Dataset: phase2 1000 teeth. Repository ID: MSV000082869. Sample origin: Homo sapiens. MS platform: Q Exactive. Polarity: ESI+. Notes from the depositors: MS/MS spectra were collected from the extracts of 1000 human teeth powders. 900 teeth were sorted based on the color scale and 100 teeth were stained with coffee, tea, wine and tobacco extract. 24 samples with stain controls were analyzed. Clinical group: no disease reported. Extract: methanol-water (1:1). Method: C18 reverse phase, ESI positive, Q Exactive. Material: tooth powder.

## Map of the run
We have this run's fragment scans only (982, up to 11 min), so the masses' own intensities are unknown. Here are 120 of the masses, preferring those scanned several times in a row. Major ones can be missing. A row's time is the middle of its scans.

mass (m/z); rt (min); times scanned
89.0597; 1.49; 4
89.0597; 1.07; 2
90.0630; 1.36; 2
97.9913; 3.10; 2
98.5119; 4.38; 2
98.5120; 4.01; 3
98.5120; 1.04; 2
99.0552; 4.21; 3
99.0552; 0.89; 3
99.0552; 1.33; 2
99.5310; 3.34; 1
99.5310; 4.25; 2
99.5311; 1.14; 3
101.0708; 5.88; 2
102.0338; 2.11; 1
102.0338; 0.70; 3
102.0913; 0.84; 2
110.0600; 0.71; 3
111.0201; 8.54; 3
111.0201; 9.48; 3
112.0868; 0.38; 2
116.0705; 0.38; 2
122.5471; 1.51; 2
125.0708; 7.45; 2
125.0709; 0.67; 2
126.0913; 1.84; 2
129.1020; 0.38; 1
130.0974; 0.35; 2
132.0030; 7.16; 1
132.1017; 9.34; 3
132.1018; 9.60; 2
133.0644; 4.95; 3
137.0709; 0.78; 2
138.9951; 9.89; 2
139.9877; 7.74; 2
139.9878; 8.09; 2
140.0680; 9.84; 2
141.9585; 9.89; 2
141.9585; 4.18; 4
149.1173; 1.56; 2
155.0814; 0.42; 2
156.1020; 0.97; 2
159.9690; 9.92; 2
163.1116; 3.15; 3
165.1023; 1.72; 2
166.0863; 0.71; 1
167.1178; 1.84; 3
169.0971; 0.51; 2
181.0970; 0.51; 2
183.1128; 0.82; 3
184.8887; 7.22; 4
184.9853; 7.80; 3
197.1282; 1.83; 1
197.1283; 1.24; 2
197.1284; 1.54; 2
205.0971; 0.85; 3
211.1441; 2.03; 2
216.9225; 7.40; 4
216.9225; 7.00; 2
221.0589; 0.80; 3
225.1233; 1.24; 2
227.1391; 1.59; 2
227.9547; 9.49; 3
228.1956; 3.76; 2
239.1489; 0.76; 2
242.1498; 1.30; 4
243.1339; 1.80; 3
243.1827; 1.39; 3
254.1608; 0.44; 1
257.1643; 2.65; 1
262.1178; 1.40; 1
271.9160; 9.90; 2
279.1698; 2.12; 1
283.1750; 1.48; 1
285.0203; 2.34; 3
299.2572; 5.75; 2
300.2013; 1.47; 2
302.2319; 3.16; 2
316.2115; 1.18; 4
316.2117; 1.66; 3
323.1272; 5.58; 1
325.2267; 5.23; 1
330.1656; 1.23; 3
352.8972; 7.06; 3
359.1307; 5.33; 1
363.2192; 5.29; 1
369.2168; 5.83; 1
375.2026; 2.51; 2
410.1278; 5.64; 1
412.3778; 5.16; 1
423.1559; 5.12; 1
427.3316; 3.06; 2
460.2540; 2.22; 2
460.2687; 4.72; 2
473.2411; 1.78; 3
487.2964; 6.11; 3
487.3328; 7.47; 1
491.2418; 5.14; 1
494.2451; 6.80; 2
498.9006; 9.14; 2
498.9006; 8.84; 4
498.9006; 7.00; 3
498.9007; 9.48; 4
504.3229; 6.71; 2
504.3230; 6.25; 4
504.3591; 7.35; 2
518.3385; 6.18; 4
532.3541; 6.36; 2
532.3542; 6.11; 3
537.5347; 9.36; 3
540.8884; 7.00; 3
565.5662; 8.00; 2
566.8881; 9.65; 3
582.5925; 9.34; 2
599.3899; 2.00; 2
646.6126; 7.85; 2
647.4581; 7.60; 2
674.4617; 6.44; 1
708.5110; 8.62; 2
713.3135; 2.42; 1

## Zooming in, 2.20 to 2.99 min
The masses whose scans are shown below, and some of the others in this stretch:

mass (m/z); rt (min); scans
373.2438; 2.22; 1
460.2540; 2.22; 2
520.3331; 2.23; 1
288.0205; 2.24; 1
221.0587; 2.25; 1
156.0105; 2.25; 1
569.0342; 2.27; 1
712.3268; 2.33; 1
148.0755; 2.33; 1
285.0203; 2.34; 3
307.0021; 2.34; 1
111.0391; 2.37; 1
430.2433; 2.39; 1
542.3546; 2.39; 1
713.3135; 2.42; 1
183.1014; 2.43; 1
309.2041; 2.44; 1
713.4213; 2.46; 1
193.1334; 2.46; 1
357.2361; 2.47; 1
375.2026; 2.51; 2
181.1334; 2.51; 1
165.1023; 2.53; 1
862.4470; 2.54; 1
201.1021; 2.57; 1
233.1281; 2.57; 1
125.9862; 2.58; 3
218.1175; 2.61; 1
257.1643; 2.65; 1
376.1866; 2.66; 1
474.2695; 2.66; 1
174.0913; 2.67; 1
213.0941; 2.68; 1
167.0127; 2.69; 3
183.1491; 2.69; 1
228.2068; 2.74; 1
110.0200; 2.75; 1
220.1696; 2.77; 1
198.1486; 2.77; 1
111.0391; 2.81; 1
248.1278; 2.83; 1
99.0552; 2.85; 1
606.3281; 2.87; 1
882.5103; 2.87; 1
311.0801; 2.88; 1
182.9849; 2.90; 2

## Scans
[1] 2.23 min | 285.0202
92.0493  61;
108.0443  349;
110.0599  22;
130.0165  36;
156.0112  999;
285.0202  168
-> Putatively Sulfachloropyridazine (C10H9ClN4O2S, [M+H]+): Nc1ccc(S(=O)(=O)Nc2ccc(Cl)nn2)cc1 Isomers are not excluded. Class: Benzenoids > Benzene and substituted derivatives.
Assigned peaks:
  92.0493 C6H6N+ from *c1ccc(N)cc1
  108.0443 C6H6NO+ (C4H4ClN3OS lost)
  110.0599 C6H8NO+ (C4H2ClN3OS lost)
  130.0165 C4H5ClN3+ from *Nc1ccc(Cl)nn1
  156.0112 C6H6NO2S+ from *S(=O)(=O)c1ccc(N)cc1
  285.0202 C10H10ClN4O2S+ (precursor)

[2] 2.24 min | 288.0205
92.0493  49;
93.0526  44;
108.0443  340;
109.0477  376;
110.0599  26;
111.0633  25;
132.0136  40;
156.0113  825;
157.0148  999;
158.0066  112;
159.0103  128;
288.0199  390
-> Ion formula C10H11ClN3O3S+; adduct and structure open.
Assigned peaks:
  92.0493 C6H6N+ (C4H5ClN2O3S lost)
  108.0443 C6H6NO+ (C4H5ClN2O2S lost)
  156.0113 C6H6NO2S+ (C4H5ClN2O lost)
  159.0103 C6H7O3S+ (C4H4ClN3 lost)
  288.0199 C10H11ClN3O3S+ (precursor)

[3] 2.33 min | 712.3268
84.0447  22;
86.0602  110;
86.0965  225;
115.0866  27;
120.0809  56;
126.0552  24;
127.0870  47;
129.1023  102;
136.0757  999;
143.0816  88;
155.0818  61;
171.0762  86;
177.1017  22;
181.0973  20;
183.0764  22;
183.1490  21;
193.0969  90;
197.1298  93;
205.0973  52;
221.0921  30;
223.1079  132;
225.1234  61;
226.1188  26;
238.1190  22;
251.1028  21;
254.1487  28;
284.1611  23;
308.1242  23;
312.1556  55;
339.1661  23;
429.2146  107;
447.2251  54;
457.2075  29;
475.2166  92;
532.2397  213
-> Ion C34H46N7O10+, likely [M+H]+ of C34H45N7O10; structure open.
Assigned peaks:
  86.0602 C4H8NO+
  86.0965 C5H12N+
  120.0809 C8H10N+
  127.0870 C6H11N2O+
  129.1023 C6H13N2O+
  136.0757 C8H10NO+
  143.0816 C6H11N2O2+
  155.0818 C7H11N2O2+
  171.0762 C7H11N2O3+
  193.0969 C10H13N2O2+
  205.0973 C11H13N2O2+
  223.1079 C11H15N2O3+
  225.1234 C11H17N2O3+
  532.2397 C25H34N5O8+ (C9H12N2O2 lost)
Possible structures for C34H45N7O10 [M+H]+ (probability):
  CC(C)CC(NC(=O)C1CCC(=O)N1)C(=O)NC(CO)C(=O)NC(Cc1ccc(O)cc1)C(=O)NCC(=O)NC(Cc1ccc(O)cc1)C(N)=O (in silico) (0.11)
  CCC(C)C(NC(=O)C1CCC(=O)N1)C(=O)NC(CO)C(=O)NC(Cc1ccc(O)cc1)C(=O)NCC(=O)NC(Cc1ccc(O)cc1)C(N)=O (in silico) (0.03)
  not listed (0.86)

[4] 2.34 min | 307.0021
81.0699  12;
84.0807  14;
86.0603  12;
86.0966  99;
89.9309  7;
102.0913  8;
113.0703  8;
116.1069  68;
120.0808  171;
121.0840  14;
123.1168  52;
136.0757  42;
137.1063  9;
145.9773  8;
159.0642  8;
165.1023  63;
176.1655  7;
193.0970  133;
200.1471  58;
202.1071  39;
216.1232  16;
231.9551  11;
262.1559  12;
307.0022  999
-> Elutes with scan 1, and together they fit one molecule, C10H9ClN4O2S, as [M+H]+ there and [M+Na]+ here. That would make the ion C10H9ClN4NaO2S+.

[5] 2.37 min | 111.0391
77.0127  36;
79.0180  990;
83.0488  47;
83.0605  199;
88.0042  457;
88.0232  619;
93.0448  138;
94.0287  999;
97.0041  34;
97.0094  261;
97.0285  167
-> Unassigned.

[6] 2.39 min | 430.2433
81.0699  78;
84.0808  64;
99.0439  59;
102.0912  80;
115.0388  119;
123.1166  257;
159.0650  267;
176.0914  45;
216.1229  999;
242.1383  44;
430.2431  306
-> [M+H]+ of C21H35NO8, probably COC(=O)CCC(=O)OCCN1C(C)(C)CC(OC(=O)CCC(=O)OC)CC1(C)C. Likely class: Carboxylic acids and derivatives.
Assigned peaks:
  81.0699 C6H9+
  84.0808 C5H10N+ tetrahydropyridinium (piperidine type)
  99.0439 C5H7O2+
  102.0912 C5H12NO+
  115.0388 C5H7O3+ from *C(=O)CCC(=O)OC
  123.1166 C9H15+
  159.0650 C7H11O4+ from *CCOC(=O)CCC(=O)OC
  176.0914 C7H14NO4+
  216.1229 C10H18NO4+
  242.1383 C12H20NO4+ (C9H16O4 lost)
  430.2431 C21H36NO8+ (precursor)
Possible structures for C21H35NO8 [M+H]+ (probability):
  COC(=O)CCC(=O)OCCN1C(C)(C)CC(OC(=O)CCC(=O)OC)CC1(C)C (0.78)
  not listed (0.22)

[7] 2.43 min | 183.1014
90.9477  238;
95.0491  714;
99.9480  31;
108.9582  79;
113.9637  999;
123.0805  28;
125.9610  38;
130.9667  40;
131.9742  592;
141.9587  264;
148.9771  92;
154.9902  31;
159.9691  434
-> Best ion formula, uncertain: C10H15O3+. Possibly formed in the source. Much of the strong signal is not assigned to this ion.

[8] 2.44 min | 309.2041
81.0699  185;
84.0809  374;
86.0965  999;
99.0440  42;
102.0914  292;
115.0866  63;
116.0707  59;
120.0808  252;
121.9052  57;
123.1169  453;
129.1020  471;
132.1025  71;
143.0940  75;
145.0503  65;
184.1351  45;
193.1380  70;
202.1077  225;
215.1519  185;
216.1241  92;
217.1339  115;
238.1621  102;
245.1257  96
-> Fragments with one fitting formula: 132.1025 C6H14NO2+, 123.1169 C9H15+, 120.0808 C8H10N+, 116.0707 C5H10NO2+, 115.0866 C5H11N2O+, 86.0965 C5H12N+, 84.0809 C5H10N+, 81.0699 C6H9+. Possible markers: 120.0808 (phenylalanine immonium), 86.0965 (leucine or isoleucine immonium), 84.0809 (lysine or pipecolate immonium).

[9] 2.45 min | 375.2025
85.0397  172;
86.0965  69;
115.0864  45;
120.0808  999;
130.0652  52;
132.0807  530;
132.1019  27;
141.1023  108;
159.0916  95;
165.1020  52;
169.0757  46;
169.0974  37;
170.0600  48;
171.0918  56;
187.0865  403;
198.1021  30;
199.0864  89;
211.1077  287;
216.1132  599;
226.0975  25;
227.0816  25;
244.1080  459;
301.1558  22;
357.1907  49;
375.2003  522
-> [M+H]+ of C19H26N4O4; a weak lead is CC(C)CC(NC(=O)C(Cc1c[nH]c2ccccc12)NC(=O)CN)C(=O)O or something close to it.
Assigned peaks:
  85.0397 C3H5N2O+
  86.0965 C5H12N+
  115.0864 C5H11N2O+
  120.0808 C8H10N+
  130.0652 C9H8N+
  132.0807 C9H10N+
  141.1023 C7H13N2O+
  159.0916 C10H11N2+
  165.1020 C9H13N2O+
  169.0757 C11H9N2+
  170.0600 C11H8NO+
  171.0918 C11H11N2+
  187.0865 C11H11N2O+ (C8H16N2O3 lost)
  199.0864 C12H11N2O+ (C7H16N2O3 lost)
  211.1077 C10H15N2O3+ (C9H12N2O lost)
  216.1132 C12H14N3O+ (C7H13NO3 lost)
  244.1080 C13H14N3O2+ (C6H13NO2 lost)
  357.1907 C19H25N4O3+ (H2O lost)
  375.2003 C19H27N4O4+ (precursor)

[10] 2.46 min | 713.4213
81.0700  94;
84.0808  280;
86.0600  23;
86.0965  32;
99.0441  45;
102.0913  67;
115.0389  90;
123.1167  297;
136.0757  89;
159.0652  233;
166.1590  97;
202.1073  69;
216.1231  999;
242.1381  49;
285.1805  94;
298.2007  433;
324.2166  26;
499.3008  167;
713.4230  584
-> Best ion formula, uncertain: C36H61N2O12+.
Assigned peaks:
  81.0700 C6H9+
  84.0808 C5H10N+
  99.0441 C5H7O2+
  102.0913 C5H12NO+
  115.0389 C5H7O3+
  123.1167 C9H15+
  136.0757 C8H10NO+
  159.0652 C7H11O4+
  166.1590 C11H20N+
  202.1073 C9H16NO4+
  216.1231 C10H18NO4+
  242.1381 C12H20NO4+
  285.1805 C14H25N2O4+
  298.2007 C16H28NO4+
  499.3008 C25H43N2O8+
  713.4230 C36H61N2O12+ (precursor)

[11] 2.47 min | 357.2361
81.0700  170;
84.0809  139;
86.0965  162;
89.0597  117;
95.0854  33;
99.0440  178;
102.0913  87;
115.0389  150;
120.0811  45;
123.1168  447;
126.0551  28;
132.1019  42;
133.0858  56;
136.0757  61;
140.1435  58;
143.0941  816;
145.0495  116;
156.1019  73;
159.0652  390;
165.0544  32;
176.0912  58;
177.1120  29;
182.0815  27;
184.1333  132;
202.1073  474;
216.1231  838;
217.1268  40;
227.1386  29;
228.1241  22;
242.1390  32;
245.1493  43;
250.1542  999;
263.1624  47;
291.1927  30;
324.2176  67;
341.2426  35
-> Fragments with one fitting formula: 140.1435 C9H18N+, 123.1168 C9H15+, 115.0389 C5H7O3+, 89.0597 C4H9O2+, 86.0965 C5H12N+, 84.0809 C5H10N+, 81.0700 C6H9+. Possible markers: 86.0965 (leucine or isoleucine immonium).

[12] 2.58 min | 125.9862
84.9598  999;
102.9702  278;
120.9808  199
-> Likely calcium adduct ion: CaC3H4NO2+.

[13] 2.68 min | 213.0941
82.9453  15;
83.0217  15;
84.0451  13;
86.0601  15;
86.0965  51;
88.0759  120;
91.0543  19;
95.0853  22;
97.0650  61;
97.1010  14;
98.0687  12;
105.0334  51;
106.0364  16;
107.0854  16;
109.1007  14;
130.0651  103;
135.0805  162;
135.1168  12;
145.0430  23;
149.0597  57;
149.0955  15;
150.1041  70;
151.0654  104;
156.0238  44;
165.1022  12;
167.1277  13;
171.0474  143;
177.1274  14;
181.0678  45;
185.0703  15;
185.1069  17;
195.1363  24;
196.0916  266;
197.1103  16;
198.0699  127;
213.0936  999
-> Precursor loses CH4O to 181.0678, C3H6 to 171.0474. Fragments with one fitting formula: 109.1007 C8H13+, 107.0854 C8H11+, 97.1010 C7H13+, 97.0650 C6H9O+, 95.0853 C7H11+, 91.0543 C7H7+, 88.0759 C4H10NO+, 86.0601 C4H8NO+.

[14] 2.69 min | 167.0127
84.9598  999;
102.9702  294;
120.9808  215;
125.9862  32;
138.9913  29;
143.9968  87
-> Likely inorganic or metal-containing ion.

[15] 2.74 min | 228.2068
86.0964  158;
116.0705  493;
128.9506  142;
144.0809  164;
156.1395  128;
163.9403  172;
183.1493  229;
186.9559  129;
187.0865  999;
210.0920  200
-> Best ion formula, uncertain: C12H26N3O+. A better scan would help confirm this.

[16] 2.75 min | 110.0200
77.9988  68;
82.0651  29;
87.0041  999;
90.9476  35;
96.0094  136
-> Likely inorganic or metal-containing ion.

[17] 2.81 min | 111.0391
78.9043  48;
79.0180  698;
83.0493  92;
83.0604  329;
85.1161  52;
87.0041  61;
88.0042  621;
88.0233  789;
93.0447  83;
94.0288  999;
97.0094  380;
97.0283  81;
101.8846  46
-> Unknown.

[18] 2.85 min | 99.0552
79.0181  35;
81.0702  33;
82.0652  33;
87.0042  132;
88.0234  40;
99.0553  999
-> Ion formula C4H7N2O+; adduct and structure open. A better scan would help confirm this.

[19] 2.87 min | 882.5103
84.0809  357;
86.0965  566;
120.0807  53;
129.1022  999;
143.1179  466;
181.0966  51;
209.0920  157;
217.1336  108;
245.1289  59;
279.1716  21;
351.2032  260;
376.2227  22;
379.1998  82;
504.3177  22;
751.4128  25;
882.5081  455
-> Fragments with one fitting formula: 120.0807 C8H10N+, 86.0965 C5H12N+, 84.0809 C5H10N+. Possible markers: 86.0965 (leucine or isoleucine immonium), 84.0809 (lysine or pipecolate immonium).

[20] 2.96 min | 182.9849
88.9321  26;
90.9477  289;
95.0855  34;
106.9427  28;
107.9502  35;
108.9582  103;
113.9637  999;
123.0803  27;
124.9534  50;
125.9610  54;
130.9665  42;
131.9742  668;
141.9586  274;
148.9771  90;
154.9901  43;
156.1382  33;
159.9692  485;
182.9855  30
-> Likely inorganic or metal-containing ion.

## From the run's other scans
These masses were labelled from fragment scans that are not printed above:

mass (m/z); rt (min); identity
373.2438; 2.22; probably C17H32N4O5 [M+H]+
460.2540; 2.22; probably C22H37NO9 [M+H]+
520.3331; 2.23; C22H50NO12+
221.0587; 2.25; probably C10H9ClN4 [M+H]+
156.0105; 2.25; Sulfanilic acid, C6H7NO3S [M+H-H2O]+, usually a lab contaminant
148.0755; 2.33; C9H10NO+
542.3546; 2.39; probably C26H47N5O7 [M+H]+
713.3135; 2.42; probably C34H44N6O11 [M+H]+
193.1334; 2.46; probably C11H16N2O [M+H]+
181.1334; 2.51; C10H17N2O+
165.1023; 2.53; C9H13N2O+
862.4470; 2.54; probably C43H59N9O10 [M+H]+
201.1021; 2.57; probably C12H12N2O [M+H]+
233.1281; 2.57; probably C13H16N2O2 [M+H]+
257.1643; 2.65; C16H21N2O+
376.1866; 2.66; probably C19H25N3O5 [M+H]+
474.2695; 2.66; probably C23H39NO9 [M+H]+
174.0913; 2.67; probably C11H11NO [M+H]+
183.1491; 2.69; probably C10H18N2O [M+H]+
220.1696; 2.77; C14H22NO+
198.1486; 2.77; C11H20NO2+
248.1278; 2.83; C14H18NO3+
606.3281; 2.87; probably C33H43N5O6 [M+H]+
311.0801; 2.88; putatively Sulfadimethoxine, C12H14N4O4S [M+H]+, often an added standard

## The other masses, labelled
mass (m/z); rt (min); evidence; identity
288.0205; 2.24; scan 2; C10H11ClN3O3S+
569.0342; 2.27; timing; probably [2M+H]+ of the molecule that gives 285.0203 (putatively Sulfachloropyridazine), often an added standard
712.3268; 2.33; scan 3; probably C34H45N7O10 [M+H]+
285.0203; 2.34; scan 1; putatively Sulfachloropyridazine, C10H9ClN4O2S [M+H]+, often an added standard
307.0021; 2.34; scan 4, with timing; probably [M+Na]+ of the molecule that gives 285.0203 (putatively Sulfachloropyridazine), often an added standard
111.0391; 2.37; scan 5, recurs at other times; no label (perhaps background, or a peak's tail)
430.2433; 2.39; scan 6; likely COC(=O)CCC(=O)OCCN1C(C)(C)CC(OC(=O)CCC(=O)OC)CC1(C)C, C21H35NO8 [M+H]+, usually a lab contaminant
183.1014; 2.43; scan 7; tentatively C10H15O3+ (the spectrum may be mixed)
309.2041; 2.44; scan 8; no label
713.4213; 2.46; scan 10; tentatively C36H61N2O12+
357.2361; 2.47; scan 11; no label
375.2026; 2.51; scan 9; tentatively CC(C)CC(NC(=O)C(Cc1c[nH]c2ccccc12)NC(=O)CN)C(=O)O or an isomer, C19H26N4O4 [M+H]+
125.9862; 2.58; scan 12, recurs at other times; probably a calcium adduct ion (perhaps background, or a peak's tail)
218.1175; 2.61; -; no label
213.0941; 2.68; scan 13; no label
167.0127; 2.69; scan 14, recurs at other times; probably an inorganic or metal-containing ion (perhaps background, or a peak's tail)
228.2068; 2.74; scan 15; tentatively C12H26N3O+
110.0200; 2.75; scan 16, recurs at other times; probably an inorganic or metal-containing ion (perhaps background, or a peak's tail)
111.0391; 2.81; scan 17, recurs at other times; no label (perhaps background, or a peak's tail)
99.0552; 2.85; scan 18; probably C4H7N2O+
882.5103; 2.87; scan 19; no label
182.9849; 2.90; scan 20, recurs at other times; probably an inorganic or metal-containing ion (perhaps background, or a peak's tail)

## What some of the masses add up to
- At 2.34 min, 3 masses probably come from one molecule, putatively Sulfachloropyridazine (C10H9ClN4O2S), often an added standard: 285.0203 [M+H]+, 307.0021 [M+Na]+ and 569.0342 [2M+H]+.